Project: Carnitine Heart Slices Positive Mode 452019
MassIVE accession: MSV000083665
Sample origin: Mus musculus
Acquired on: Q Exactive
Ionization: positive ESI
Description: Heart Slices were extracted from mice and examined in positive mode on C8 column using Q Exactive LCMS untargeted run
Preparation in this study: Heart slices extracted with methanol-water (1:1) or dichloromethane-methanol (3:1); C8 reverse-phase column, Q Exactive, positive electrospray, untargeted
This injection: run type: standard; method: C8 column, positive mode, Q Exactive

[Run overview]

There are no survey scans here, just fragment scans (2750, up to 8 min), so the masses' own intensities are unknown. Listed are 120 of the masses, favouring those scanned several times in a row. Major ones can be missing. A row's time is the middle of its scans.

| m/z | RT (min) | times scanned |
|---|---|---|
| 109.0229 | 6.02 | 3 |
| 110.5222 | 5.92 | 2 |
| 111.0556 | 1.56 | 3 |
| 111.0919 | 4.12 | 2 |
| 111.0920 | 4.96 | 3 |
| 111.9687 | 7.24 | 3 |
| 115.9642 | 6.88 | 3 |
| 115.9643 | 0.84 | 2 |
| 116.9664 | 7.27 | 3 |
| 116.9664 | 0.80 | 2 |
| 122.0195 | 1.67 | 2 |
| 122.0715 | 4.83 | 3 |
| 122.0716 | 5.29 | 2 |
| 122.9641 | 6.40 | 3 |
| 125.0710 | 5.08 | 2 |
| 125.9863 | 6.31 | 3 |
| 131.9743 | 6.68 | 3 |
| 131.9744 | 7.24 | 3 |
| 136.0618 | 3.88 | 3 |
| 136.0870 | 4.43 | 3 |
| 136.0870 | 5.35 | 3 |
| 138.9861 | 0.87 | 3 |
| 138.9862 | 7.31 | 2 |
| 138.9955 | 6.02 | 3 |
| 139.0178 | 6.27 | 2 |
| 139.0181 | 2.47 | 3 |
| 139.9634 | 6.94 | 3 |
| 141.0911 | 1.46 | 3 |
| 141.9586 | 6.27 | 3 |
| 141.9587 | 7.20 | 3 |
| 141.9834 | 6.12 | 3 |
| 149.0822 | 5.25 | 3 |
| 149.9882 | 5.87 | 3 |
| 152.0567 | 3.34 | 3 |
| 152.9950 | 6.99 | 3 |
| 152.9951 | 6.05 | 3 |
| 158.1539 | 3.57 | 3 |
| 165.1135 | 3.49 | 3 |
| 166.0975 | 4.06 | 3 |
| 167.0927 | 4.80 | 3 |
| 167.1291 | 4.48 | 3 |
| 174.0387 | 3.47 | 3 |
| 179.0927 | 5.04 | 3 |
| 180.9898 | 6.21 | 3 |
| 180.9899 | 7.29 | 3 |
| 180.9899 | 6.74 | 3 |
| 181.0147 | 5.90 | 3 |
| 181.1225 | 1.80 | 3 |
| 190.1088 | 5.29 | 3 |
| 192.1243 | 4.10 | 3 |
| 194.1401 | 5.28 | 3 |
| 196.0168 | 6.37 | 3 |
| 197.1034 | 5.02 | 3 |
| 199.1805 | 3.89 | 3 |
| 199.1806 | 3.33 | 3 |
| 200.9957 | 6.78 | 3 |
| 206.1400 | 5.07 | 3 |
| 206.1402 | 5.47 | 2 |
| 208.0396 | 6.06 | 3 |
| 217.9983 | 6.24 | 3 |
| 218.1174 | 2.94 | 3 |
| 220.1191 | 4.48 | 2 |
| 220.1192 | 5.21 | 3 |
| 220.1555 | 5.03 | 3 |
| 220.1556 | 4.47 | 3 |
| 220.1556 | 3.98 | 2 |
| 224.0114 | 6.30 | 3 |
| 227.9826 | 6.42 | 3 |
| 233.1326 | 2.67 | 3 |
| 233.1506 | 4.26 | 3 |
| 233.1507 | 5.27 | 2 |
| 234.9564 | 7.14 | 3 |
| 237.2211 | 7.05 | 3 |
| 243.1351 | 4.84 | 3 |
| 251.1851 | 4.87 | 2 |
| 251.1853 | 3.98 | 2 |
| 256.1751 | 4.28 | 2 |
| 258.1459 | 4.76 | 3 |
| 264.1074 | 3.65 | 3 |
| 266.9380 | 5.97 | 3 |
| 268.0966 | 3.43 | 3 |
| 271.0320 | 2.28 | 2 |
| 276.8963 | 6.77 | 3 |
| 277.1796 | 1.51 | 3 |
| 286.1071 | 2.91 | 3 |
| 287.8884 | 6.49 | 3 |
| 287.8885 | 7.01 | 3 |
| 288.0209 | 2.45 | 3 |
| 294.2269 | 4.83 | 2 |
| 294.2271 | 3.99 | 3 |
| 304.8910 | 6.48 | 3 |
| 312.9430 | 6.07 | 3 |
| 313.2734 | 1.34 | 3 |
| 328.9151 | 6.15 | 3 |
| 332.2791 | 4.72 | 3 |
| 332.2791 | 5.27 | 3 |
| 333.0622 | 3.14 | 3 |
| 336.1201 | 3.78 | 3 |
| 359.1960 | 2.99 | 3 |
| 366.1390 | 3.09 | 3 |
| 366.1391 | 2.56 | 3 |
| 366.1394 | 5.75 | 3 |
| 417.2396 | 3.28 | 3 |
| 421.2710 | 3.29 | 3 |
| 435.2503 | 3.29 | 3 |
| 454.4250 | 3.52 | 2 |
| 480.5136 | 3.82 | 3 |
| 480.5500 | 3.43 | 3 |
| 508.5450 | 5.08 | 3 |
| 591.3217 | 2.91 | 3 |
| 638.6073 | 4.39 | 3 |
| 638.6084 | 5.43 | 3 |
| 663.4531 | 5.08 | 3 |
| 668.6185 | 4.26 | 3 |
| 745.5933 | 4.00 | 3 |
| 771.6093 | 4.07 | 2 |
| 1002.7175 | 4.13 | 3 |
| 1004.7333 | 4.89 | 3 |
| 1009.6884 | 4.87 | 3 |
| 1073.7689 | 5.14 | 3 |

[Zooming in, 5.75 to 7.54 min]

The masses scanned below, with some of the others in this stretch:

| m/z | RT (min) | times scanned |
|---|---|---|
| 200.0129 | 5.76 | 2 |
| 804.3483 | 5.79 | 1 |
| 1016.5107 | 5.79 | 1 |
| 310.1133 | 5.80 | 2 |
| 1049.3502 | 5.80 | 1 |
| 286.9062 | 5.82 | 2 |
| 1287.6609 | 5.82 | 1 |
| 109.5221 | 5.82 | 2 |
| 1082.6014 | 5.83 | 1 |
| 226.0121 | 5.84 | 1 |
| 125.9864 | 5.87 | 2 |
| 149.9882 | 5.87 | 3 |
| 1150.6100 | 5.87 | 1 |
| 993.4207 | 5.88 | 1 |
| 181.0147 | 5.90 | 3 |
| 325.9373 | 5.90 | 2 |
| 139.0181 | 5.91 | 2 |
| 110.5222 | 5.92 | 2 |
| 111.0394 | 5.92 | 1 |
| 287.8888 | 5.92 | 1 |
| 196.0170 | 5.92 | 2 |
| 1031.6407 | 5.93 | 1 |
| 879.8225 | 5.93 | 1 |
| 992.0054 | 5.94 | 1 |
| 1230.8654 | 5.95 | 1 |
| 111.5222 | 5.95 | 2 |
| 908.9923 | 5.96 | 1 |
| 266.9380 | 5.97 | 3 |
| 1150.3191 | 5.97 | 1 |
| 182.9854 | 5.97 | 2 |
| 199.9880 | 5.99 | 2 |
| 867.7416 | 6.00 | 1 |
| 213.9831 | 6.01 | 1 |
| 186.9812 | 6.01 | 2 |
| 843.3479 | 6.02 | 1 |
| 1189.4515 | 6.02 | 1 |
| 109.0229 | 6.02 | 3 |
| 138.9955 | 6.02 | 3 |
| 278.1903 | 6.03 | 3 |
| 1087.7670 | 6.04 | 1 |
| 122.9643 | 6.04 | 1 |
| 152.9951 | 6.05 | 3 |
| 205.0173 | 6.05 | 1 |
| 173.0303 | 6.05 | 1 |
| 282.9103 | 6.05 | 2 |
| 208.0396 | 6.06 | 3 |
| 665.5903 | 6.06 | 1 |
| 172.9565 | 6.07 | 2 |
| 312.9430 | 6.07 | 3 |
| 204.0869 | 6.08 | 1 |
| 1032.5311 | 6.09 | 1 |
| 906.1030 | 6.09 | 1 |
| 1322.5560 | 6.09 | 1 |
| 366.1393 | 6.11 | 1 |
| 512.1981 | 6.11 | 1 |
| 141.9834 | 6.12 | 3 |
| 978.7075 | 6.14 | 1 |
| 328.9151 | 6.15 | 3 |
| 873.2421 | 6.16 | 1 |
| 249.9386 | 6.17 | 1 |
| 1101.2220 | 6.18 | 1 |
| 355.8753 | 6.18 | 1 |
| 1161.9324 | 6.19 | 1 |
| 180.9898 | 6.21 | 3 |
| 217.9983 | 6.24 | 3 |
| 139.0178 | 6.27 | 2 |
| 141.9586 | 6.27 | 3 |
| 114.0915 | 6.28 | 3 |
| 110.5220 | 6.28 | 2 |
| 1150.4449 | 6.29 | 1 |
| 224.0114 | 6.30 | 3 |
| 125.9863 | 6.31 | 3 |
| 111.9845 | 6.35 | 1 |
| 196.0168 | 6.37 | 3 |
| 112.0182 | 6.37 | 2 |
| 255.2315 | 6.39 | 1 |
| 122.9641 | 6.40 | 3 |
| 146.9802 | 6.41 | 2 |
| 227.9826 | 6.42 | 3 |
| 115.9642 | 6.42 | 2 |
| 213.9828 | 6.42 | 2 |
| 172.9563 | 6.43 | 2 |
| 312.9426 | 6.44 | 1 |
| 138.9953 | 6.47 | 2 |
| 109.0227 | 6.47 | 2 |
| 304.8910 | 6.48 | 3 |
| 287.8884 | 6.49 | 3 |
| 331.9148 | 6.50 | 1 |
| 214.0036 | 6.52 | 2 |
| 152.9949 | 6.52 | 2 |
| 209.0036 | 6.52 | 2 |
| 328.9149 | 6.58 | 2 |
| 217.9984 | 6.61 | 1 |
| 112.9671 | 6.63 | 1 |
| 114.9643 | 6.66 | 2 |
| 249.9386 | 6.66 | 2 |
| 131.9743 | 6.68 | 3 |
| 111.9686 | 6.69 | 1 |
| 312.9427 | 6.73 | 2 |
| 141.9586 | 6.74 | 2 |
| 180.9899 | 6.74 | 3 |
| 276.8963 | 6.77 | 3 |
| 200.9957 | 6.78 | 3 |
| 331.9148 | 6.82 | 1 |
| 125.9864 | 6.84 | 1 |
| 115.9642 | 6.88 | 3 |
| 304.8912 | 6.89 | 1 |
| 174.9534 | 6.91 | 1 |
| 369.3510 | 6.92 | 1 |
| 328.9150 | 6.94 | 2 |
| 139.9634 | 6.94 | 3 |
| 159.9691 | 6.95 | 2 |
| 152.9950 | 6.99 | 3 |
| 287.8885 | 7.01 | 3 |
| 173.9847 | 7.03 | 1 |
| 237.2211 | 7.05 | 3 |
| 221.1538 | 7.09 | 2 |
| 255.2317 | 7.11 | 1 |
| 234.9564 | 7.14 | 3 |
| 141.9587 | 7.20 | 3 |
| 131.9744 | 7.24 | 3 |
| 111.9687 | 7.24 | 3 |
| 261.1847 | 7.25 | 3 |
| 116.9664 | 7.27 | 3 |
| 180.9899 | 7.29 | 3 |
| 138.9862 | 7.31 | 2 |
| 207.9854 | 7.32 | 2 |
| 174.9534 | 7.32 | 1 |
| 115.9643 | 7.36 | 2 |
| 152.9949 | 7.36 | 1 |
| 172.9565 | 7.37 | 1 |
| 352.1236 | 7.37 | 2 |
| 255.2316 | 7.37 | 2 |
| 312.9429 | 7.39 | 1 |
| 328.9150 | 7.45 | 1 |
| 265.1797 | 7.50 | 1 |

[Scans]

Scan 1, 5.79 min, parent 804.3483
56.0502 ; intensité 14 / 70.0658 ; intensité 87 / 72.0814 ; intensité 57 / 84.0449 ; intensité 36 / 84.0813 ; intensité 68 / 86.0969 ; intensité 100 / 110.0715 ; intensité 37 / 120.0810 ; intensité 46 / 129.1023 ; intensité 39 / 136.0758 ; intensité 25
Low-mass fragments fit 129.1023 C6H13N2O+, 120.0810 C8H10N+, 110.0715 C5H8N3+, 86.0969 C5H12N+, 84.0813 C5H10N+. No confident formula. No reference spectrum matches.

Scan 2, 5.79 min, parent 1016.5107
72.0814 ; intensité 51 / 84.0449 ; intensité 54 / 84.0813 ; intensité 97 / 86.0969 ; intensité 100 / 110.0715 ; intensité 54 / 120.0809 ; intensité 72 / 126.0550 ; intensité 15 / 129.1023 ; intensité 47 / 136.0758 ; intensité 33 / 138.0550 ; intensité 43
Low-mass fragments fit 120.0809 C8H10N+, 110.0715 C5H8N3+, 86.0969 C5H12N+, 84.0813 C5H10N+, 84.0449 C4H6NO+. No confident formula. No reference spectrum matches.

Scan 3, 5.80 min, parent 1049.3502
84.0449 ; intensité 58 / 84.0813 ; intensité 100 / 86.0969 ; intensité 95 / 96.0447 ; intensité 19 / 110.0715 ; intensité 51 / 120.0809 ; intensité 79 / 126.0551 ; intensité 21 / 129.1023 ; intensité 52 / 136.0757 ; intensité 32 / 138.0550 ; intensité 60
Low-mass fragments fit 138.0550 C7H8NO2+, 120.0809 C8H10N+, 86.0969 C5H12N+, 84.0813 C5H10N+, 84.0449 C4H6NO+. No confident formula. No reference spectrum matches.

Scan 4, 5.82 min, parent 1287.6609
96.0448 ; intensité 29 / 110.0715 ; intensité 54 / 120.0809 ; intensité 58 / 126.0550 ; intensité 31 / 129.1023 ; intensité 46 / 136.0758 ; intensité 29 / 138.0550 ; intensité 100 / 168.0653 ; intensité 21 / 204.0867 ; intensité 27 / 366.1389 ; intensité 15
Low-mass fragments fit 138.0550 C7H8NO2+, 129.1023 C6H13N2O+, 126.0550 C6H8NO2+, 120.0809 C8H10N+, 110.0715 C5H8N3+. No confident formula. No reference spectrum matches.

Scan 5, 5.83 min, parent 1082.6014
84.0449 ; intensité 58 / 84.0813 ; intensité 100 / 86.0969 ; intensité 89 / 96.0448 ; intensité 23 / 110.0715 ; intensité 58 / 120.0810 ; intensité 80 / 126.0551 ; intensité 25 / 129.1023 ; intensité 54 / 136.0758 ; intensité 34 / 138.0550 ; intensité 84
Low-mass fragments fit 138.0550 C7H8NO2+, 120.0810 C8H10N+, 110.0715 C5H8N3+, 86.0969 C5H12N+, 84.0813 C5H10N+. No confident formula. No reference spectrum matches.

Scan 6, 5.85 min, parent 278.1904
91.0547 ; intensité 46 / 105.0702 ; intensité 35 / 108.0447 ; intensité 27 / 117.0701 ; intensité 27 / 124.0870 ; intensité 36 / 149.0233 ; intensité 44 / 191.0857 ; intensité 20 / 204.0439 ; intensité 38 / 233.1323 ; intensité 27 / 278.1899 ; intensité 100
Assigned ions: 233.1323 C18H17+, 105.0702 C8H9+, 91.0547 C7H7+. The ion is C20H24N+.

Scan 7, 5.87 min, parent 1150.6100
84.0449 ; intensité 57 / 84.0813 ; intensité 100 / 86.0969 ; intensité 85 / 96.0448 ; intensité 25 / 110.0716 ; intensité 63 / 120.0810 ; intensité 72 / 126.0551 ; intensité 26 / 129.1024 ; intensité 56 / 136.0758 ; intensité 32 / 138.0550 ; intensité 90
Low-mass fragments fit 138.0550 C7H8NO2+, 120.0810 C8H10N+, 110.0716 C5H8N3+, 86.0969 C5H12N+, 84.0813 C5H10N+. No confident formula. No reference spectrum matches.

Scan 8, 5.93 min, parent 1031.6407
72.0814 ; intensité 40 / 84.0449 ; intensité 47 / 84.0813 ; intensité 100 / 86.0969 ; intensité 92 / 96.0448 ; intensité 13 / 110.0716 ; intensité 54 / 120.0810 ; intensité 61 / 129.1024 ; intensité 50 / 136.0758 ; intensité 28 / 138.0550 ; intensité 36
Low-mass fragments fit 129.1024 C6H13N2O+, 120.0810 C8H10N+, 110.0716 C5H8N3+, 86.0969 C5H12N+, 84.0813 C5H10N+. No confident formula. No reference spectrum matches.

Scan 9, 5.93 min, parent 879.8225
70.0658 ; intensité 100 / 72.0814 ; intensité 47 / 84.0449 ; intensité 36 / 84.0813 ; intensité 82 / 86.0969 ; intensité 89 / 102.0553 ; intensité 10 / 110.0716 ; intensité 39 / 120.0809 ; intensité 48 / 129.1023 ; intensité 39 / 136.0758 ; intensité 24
Low-mass fragments fit 129.1023 C6H13N2O+, 120.0809 C8H10N+, 110.0716 C5H8N3+, 86.0969 C5H12N+, 84.0813 C5H10N+. No confident formula. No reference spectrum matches.

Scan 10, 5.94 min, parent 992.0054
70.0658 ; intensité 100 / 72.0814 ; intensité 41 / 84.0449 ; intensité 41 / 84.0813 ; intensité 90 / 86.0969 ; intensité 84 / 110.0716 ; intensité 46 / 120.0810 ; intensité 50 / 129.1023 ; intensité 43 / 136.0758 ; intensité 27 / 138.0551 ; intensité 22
Low-mass fragments fit 129.1023 C6H13N2O+, 120.0810 C8H10N+, 110.0716 C5H8N3+, 86.0969 C5H12N+, 84.0813 C5H10N+. No confident formula. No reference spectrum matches.

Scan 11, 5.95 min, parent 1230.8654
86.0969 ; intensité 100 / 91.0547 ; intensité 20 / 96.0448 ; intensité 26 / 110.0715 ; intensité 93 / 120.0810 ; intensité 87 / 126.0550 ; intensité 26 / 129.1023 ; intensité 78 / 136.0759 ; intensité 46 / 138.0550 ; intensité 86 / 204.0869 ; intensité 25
Low-mass fragments fit 138.0550 C7H8NO2+, 129.1023 C6H13N2O+, 120.0810 C8H10N+, 110.0715 C5H8N3+, 86.0969 C5H12N+. No confident formula. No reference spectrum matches.

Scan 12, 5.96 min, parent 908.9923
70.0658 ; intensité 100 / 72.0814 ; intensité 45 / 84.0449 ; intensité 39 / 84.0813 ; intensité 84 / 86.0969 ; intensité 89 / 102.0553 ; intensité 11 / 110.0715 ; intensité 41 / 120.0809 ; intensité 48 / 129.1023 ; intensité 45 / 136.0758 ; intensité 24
Low-mass fragments fit 129.1023 C6H13N2O+, 120.0809 C8H10N+, 110.0715 C5H8N3+, 86.0969 C5H12N+, 84.0813 C5H10N+. No confident formula. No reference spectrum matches.

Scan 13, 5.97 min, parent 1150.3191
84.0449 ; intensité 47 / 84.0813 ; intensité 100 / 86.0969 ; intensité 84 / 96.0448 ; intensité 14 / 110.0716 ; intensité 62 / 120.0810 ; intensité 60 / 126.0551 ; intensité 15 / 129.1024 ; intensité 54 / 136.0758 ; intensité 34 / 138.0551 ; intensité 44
Low-mass fragments fit 129.1024 C6H13N2O+, 120.0810 C8H10N+, 110.0716 C5H8N3+, 86.0969 C5H12N+, 84.0813 C5H10N+. No confident formula. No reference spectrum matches.

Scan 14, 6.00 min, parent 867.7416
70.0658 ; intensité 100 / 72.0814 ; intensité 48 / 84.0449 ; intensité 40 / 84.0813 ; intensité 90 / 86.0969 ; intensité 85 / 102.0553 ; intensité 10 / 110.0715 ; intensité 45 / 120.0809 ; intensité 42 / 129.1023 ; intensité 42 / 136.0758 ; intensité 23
Low-mass fragments fit 129.1023 C6H13N2O+, 120.0809 C8H10N+, 110.0715 C5H8N3+, 86.0969 C5H12N+, 84.0813 C5H10N+. No confident formula. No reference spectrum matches.

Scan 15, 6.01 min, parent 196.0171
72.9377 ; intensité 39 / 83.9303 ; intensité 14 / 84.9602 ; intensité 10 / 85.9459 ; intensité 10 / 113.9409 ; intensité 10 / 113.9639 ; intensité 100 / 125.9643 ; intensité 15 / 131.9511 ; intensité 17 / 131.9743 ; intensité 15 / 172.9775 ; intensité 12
Reads as inorganic or metal-containing ion.

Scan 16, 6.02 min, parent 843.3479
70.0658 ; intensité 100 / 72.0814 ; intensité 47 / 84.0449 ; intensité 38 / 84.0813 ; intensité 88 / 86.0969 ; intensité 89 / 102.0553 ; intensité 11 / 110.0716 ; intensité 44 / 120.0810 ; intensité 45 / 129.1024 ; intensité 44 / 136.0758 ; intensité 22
Low-mass fragments fit 129.1024 C6H13N2O+, 120.0810 C8H10N+, 110.0716 C5H8N3+, 86.0969 C5H12N+, 84.0813 C5H10N+. No confident formula. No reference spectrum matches.

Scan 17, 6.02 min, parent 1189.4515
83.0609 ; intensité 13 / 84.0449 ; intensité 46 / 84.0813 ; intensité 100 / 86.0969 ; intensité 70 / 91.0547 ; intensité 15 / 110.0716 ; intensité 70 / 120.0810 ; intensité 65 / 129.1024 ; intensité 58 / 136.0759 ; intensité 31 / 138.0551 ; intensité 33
Low-mass fragments fit 129.1024 C6H13N2O+, 120.0810 C8H10N+, 110.0716 C5H8N3+, 86.0969 C5H12N+, 84.0813 C5H10N+. No confident formula. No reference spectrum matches.

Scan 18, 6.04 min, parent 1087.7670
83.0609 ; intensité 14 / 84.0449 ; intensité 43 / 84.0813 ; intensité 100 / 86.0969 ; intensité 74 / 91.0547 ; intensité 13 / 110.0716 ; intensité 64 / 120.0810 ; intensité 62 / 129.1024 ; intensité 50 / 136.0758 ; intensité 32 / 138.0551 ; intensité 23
Low-mass fragments fit 129.1024 C6H13N2O+, 120.0810 C8H10N+, 110.0716 C5H8N3+, 86.0969 C5H12N+, 84.0813 C5H10N+. No confident formula. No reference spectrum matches.

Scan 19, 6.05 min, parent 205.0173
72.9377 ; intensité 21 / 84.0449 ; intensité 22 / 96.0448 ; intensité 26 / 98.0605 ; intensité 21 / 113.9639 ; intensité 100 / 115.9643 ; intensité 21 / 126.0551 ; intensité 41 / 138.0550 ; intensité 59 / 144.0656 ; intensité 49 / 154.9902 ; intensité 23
Likely iron adduct ion: FeC7H9N4+. This scan alone may not settle the call.

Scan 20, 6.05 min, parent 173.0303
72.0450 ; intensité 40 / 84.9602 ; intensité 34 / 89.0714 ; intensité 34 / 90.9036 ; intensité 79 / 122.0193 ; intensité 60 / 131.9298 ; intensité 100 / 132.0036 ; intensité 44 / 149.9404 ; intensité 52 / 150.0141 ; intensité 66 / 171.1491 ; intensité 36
Reads as inorganic or metal-containing ion.

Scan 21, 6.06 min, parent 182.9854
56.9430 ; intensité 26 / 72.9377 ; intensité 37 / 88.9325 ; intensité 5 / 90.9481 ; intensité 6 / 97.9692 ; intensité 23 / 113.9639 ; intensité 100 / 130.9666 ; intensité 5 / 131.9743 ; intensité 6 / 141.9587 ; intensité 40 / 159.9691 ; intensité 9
Reads as inorganic or metal-containing ion.

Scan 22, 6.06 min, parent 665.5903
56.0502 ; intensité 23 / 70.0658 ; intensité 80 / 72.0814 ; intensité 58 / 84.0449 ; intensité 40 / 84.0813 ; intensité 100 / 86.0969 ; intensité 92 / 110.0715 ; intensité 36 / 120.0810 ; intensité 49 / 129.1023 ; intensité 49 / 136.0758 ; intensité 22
Low-mass fragments fit 129.1023 C6H13N2O+, 120.0810 C8H10N+, 86.0969 C5H12N+, 84.0813 C5H10N+, 84.0449 C4H6NO+. No confident formula. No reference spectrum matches.

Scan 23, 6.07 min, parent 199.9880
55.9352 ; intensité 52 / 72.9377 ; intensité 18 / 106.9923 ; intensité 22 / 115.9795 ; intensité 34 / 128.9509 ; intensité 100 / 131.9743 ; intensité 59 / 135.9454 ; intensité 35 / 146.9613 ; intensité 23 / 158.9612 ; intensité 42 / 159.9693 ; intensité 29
Reads as inorganic or metal-containing ion.

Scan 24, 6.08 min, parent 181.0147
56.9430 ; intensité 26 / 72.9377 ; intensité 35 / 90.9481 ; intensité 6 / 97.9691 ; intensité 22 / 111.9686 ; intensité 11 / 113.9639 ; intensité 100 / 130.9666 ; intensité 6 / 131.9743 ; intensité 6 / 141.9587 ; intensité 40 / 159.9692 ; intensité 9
Reads as inorganic or metal-containing ion.

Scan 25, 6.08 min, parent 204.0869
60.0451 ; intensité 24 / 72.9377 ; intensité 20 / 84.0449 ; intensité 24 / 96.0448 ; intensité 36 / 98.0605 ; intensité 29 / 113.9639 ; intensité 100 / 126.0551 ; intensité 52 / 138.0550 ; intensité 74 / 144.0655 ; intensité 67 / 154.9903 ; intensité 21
Precursor loses C2H4O2 to 144.0655. Fragments: 144.0655 C6H10NO3+, 138.0550 C7H8NO2+, 126.0551 C6H8NO2+, 98.0605 C5H8NO+, 96.0448 C5H6NO+, 60.0451 C2H6NO+. The ion is C8H14NO5+. Likely class: Organooxygen compounds.

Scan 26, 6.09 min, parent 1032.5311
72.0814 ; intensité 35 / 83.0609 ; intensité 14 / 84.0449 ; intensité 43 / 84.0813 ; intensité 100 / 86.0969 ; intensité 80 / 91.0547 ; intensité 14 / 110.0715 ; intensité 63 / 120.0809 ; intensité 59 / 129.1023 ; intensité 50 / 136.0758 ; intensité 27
Low-mass fragments fit 129.1023 C6H13N2O+, 120.0809 C8H10N+, 110.0715 C5H8N3+, 86.0969 C5H12N+, 84.0813 C5H10N+. No confident formula. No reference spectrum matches.

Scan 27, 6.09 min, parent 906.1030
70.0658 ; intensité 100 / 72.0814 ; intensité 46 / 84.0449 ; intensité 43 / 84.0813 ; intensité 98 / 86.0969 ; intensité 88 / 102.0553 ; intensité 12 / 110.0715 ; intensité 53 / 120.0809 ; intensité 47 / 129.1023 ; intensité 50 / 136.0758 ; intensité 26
Low-mass fragments fit 129.1023 C6H13N2O+, 120.0809 C8H10N+, 110.0715 C5H8N3+, 86.0969 C5H12N+, 84.0813 C5H10N+. No confident formula. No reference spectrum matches.

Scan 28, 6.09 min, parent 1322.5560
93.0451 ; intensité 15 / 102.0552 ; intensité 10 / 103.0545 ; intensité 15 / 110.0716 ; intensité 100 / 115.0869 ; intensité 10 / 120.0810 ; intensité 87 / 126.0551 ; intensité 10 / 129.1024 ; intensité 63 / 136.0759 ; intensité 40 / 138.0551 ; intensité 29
Low-mass fragments fit 138.0551 C7H8NO2+, 136.0759 C8H10NO+, 129.1024 C6H13N2O+, 120.0810 C8H10N+, 110.0716 C5H8N3+. No confident formula. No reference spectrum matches.

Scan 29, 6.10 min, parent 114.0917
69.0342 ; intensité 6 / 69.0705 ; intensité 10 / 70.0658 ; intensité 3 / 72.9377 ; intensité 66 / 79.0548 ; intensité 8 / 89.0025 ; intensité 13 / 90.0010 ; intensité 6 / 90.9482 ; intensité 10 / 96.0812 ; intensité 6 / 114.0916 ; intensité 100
Precursor loses H2O + NH3 to 79.0548, CH3NO to 69.0705. Best ion formula, uncertain: C6H12NO+.

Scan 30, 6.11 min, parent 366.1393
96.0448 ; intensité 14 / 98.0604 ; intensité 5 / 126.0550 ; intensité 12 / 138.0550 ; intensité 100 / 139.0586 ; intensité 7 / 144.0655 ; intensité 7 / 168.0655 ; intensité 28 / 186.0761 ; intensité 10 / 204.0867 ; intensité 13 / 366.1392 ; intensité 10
Precursor loses C6H10O5 to 204.0867. Assigned product ions: 204.0867 C8H14NO5+, 168.0655 C8H10NO3+, 138.0550 C7H8NO2+, 96.0448 C5H6NO+. [M+H-H2O]+ of C14H25NO11; a weak lead is Gal.beta.1-4GlcNAc, CC(=O)NC1C(O)OC(CO)C(OC2OC(CO)C(O)C(O)C2O)C1O or something close to it.

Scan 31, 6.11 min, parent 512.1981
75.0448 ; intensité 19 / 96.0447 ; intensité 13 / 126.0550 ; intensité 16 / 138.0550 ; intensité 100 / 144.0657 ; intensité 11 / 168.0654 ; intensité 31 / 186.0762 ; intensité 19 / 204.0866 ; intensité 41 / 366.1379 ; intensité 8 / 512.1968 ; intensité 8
Assigned product ions: 204.0866 C8H14NO5+, 186.0762 C8H12NO4+, 168.0654 C8H10NO3+, 138.0550 C7H8NO2+. The ion is C20H34NO14+. Likely class: Organooxygen compounds.

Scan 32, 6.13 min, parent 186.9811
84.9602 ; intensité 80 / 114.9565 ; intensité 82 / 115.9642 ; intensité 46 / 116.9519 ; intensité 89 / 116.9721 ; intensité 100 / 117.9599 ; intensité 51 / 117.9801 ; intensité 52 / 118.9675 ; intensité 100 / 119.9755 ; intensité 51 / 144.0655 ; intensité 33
Reads as inorganic or metal-containing ion.

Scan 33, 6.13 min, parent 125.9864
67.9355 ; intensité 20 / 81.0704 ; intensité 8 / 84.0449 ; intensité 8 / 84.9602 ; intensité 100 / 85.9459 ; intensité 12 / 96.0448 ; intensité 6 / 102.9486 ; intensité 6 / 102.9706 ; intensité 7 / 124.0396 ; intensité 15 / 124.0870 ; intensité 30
No confident formula. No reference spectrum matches.

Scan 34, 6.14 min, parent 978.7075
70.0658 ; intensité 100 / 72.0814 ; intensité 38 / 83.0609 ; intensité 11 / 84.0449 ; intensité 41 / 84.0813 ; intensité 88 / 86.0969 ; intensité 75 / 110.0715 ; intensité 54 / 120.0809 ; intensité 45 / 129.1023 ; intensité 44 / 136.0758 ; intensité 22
Low-mass fragments fit 129.1023 C6H13N2O+, 120.0809 C8H10N+, 110.0715 C5H8N3+, 86.0969 C5H12N+, 84.0813 C5H10N+. No confident formula. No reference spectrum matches.

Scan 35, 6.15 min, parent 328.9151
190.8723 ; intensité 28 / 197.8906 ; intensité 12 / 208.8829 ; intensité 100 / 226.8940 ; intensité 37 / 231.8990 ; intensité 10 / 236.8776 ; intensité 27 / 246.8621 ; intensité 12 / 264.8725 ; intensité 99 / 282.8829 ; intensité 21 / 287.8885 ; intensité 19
Reads as inorganic or metal-containing ion.

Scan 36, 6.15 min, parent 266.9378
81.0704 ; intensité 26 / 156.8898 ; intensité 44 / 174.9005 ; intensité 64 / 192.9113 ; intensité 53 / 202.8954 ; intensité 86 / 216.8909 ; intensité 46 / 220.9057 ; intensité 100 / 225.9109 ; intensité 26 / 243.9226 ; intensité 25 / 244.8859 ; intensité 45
Reads as inorganic or metal-containing ion.

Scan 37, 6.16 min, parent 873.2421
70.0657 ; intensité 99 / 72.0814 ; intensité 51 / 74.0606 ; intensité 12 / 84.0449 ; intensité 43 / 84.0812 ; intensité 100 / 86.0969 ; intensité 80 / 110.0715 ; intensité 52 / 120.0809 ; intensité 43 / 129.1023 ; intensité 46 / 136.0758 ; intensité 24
Low-mass fragments fit 129.1023 C6H13N2O+, 110.0715 C5H8N3+, 86.0969 C5H12N+, 84.0812 C5H10N+, 84.0449 C4H6NO+. No confident formula. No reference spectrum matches.

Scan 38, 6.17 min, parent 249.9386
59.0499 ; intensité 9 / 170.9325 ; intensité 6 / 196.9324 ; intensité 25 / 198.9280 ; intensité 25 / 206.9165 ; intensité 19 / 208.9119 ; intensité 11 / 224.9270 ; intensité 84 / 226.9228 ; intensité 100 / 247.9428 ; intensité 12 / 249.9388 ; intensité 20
Reads as inorganic or metal-containing ion.

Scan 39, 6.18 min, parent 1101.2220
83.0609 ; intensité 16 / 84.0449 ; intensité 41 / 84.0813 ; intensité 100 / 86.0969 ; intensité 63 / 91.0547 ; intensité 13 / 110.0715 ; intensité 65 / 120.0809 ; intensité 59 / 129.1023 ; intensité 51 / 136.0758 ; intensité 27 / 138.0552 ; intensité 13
Low-mass fragments fit 129.1023 C6H13N2O+, 120.0809 C8H10N+, 110.0715 C5H8N3+, 86.0969 C5H12N+, 84.0813 C5H10N+. No confident formula. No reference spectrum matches.

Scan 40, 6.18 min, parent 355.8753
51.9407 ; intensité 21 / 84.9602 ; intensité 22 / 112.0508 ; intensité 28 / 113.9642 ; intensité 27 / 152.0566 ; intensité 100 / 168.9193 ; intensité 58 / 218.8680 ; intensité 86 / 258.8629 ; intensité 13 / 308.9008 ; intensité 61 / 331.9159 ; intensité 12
Reads as inorganic or metal-containing ion.

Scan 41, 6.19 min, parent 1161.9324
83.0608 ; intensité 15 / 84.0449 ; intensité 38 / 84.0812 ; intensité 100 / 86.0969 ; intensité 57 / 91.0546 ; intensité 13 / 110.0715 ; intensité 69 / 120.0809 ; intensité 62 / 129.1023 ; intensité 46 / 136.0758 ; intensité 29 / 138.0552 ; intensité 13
Low-mass fragments fit 129.1023 C6H13N2O+, 120.0809 C8H10N+, 110.0715 C5H8N3+, 86.0969 C5H12N+, 84.0812 C5H10N+. No confident formula. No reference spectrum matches.

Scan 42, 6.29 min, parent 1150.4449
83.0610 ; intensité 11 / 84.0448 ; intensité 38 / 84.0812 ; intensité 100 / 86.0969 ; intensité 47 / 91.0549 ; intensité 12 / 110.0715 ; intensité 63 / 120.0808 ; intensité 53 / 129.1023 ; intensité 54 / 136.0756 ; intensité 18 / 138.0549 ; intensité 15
Low-mass fragments fit 129.1023 C6H13N2O+, 120.0808 C8H10N+, 110.0715 C5H8N3+, 86.0969 C5H12N+, 84.0812 C5H10N+. No confident formula. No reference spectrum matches.

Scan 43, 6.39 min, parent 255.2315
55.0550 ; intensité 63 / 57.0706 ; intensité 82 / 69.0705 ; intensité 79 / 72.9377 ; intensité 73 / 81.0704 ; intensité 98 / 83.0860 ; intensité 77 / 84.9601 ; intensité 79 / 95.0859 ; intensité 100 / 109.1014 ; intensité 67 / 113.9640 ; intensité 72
The ion is C16H31O2+.

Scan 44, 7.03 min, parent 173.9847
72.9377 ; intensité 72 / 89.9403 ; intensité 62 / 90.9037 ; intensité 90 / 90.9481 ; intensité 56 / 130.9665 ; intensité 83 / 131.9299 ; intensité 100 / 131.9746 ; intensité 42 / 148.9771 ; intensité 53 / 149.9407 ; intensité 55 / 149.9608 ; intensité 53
Reads as inorganic or metal-containing ion.

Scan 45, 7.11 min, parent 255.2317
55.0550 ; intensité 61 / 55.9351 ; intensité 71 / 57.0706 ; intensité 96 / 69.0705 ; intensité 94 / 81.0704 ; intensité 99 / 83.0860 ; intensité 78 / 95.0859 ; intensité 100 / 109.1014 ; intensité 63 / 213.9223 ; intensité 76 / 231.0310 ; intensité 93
The ion is C16H31O2+.

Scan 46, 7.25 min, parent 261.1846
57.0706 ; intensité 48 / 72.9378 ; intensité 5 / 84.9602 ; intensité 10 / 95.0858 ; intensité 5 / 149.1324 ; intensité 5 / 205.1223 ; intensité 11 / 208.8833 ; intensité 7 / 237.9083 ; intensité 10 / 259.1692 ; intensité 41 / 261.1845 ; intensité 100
Fragment formulas: 205.1223 C13H17O2+, 149.1324 C11H17+, 95.0858 C7H11+, 57.0706 C4H9+. Likely formula C17H24O2 ([M+H]+, ion C17H25O2+).

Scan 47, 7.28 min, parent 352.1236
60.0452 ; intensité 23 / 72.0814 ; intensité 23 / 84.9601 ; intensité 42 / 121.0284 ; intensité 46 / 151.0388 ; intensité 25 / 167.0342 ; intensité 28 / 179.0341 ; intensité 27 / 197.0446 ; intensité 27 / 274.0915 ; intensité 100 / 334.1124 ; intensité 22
Likely formula C13H21NO10 ([M+H]+, ion C13H22NO10+).
Structure candidates for C13H21NO10 [M+H]+, most likely first: N-Acetyl-9-O-acetylneuraminic acid, CC(=O)NC1C(O)CC(O)(C(=O)O)OC1C(O)C(O)COC(C)=O 10% | CC(=O)NC1C(OC(C)=O)CC(O)(C(=O)O)OC1C(O)C(O)CO 5% | 7-O-Acetyl-N-acetylneuraminic acid, CC(=O)NC1C(O)CC(O)(C(=O)O)OC1C(OC(C)=O)C(O)CO 5% | CC(=O)N(C(C)=O)C1C(O)CC(O)(C(=O)O)OC1C(O)C(O)CO 3% | none of these 77%

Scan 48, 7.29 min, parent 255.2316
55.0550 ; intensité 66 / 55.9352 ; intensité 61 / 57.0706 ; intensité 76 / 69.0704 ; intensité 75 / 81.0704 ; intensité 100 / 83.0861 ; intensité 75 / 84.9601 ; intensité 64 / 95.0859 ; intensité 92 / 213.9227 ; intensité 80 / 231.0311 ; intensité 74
Assigned ions: 95.0859 C7H11+, 83.0861 C6H11+, 81.0704 C6H9+, 57.0706 C4H9+. The ion is C16H31O2+. Likely class: Fatty Acyls.

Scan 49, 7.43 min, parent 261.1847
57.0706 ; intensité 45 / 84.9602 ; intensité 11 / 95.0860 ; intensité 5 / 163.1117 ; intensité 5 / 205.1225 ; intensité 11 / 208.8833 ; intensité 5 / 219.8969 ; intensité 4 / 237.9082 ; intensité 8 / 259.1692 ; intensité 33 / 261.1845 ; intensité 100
Likely formula C17H24O2 ([M+H]+, ion C17H25O2+).

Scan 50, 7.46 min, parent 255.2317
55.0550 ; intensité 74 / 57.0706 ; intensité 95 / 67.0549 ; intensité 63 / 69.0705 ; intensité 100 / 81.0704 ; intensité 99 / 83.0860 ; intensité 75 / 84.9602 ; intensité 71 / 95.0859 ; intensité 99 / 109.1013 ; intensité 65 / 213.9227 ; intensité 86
The ion is C16H31O2+.

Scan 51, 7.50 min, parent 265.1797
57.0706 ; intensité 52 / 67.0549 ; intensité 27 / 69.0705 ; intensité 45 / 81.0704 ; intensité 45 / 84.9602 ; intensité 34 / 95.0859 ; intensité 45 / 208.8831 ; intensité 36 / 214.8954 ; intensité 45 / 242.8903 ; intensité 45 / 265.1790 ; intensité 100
The ion is C16H25O3+.
Structure candidates for C16H24O3 [M+H]+, most likely first: 5-octyl-3a,4,7,7a-tetrahydro-2-benzofuran-1,3-dione, CCCCCCCCC1=CCC2C(=O)OC(=O)C2C1 8% | COC1OC(=O)C=C1CCC=C(C)CCC=C(C)C 5% | C=C1OC(=O)OC1(C)CCC=C(C)CCC=C(C)C 4% | none of these 83%

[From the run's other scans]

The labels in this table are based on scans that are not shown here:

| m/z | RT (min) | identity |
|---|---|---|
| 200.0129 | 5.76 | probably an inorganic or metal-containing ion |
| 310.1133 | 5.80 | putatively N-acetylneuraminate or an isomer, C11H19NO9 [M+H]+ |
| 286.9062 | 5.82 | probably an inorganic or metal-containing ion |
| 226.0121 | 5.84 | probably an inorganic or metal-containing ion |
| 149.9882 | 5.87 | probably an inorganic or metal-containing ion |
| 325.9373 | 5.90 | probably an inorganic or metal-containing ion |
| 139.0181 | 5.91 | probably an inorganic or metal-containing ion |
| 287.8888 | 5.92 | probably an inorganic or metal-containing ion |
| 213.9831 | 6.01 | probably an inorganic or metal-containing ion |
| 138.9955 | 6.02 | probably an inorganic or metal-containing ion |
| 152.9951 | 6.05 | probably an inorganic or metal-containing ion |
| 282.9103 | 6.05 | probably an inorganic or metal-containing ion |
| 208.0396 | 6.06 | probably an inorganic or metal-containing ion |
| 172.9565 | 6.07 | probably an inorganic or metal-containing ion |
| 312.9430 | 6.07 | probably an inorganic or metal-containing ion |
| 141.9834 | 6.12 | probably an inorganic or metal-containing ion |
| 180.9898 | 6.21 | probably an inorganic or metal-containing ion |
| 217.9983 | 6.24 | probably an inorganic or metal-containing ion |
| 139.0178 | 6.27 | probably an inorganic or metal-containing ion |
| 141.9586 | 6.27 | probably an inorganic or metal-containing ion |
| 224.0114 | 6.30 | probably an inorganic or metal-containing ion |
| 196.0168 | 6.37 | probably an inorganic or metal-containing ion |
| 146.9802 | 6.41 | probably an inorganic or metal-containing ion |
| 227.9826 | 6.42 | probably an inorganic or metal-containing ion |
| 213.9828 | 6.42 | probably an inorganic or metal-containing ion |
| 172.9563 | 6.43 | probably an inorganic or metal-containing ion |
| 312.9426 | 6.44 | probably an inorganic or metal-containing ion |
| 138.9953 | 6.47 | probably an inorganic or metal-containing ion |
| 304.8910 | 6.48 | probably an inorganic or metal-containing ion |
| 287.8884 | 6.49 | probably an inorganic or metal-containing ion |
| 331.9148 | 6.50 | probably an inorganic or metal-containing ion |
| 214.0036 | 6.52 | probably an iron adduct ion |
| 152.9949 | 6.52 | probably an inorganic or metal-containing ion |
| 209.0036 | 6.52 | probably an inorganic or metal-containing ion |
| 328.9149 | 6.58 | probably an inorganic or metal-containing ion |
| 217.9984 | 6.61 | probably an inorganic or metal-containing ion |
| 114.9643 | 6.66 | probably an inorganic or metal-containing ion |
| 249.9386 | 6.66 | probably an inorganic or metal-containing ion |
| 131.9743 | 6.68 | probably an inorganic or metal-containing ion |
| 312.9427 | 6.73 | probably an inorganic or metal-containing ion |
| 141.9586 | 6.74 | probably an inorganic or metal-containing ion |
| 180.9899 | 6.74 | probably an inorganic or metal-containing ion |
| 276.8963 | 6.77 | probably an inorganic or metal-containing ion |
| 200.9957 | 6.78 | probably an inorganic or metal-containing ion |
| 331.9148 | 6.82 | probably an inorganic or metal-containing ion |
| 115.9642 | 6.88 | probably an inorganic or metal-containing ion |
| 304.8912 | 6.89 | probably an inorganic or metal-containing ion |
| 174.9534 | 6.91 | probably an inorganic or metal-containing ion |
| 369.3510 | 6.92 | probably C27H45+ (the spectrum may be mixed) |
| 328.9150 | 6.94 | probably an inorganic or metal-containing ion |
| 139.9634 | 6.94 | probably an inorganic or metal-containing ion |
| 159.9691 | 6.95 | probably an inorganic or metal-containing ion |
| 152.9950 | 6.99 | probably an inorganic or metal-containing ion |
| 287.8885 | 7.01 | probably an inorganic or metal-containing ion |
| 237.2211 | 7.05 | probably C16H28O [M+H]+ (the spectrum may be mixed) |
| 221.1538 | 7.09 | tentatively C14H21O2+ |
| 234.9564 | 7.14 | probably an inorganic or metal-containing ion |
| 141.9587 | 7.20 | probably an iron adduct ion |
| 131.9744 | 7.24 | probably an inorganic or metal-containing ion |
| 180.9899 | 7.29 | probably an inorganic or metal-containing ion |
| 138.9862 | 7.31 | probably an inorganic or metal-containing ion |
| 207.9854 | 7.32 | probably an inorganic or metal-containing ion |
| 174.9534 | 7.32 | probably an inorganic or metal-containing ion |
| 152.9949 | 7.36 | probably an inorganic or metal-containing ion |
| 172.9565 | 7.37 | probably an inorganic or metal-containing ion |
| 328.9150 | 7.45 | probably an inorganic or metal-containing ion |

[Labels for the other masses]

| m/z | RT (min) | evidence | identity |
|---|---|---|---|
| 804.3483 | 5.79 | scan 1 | no label |
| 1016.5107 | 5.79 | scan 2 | no label |
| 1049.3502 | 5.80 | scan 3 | no label |
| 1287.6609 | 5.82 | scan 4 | no label |
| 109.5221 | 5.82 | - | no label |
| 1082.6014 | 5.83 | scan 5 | no label |
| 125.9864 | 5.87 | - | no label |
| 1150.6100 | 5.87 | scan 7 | no label |
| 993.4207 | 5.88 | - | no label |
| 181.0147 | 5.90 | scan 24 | probably an inorganic or metal-containing ion |
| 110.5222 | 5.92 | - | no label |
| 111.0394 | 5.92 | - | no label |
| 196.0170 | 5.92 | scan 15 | probably an inorganic or metal-containing ion |
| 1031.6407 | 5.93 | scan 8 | no label |
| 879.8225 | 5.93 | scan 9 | no label |
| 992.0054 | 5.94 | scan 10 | no label |
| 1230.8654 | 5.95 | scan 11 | no label |
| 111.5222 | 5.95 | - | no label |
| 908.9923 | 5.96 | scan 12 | no label |
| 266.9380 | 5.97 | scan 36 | probably an inorganic or metal-containing ion |
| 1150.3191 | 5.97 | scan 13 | no label |
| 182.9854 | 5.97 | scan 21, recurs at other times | probably an inorganic or metal-containing ion (perhaps background, or a peak's tail) |
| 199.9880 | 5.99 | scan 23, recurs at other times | probably an inorganic or metal-containing ion (perhaps background, or a peak's tail) |
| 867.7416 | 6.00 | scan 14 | no label |
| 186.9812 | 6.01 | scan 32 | probably an inorganic or metal-containing ion |
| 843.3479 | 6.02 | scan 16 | no label |
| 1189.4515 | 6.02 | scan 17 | no label |
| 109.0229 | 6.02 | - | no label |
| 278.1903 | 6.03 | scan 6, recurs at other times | C20H24N+ (perhaps background, or a peak's tail) |
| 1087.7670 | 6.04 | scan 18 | no label |
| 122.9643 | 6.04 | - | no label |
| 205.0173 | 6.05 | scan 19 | probably an iron adduct ion |
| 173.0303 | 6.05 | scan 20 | probably an inorganic or metal-containing ion |
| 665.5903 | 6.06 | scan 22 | no label |
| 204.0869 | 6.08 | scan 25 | C8H14NO5+ |
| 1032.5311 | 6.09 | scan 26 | no label |
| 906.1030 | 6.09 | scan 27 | no label |
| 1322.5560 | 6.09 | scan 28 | no label |
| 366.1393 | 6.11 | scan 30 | tentatively Gal.beta.1-4GlcNAc or an isomer, C14H25NO11 [M+H-H2O]+ |
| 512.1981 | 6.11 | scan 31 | C20H34NO14+ |
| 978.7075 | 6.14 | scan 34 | no label |
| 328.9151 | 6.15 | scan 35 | probably an inorganic or metal-containing ion |
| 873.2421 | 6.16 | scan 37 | no label |
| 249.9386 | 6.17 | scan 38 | probably an inorganic or metal-containing ion |
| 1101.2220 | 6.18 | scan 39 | no label |
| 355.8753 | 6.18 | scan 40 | probably an inorganic or metal-containing ion |
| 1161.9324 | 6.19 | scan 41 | no label |
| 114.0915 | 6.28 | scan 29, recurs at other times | tentatively C6H12NO+ (perhaps background, or a peak's tail) |
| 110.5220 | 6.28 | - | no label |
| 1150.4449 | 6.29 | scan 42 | no label |
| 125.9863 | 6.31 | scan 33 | no label |
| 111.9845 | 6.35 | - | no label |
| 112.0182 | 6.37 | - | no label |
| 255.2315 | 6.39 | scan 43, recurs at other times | C16H31O2+ (perhaps background, or a peak's tail) |
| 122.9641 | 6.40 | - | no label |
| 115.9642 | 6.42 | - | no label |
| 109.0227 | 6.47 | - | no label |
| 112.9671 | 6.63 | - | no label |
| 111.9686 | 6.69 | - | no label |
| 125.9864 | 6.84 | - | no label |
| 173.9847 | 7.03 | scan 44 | probably an inorganic or metal-containing ion |
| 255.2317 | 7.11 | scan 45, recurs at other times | C16H31O2+ (perhaps background, or a peak's tail) |
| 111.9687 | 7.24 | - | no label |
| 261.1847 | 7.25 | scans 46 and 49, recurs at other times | probably C17H24O2 [M+H]+ (perhaps background, or a peak's tail) |
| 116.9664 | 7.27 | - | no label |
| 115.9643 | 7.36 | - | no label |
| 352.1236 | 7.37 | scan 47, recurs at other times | probably C13H21NO10 [M+H]+ (perhaps background, or a peak's tail) |
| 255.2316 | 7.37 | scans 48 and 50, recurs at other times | C16H31O2+ (perhaps background, or a peak's tail) |
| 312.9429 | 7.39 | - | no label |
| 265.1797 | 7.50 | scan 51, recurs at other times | C16H25O3+ (perhaps background, or a peak's tail) |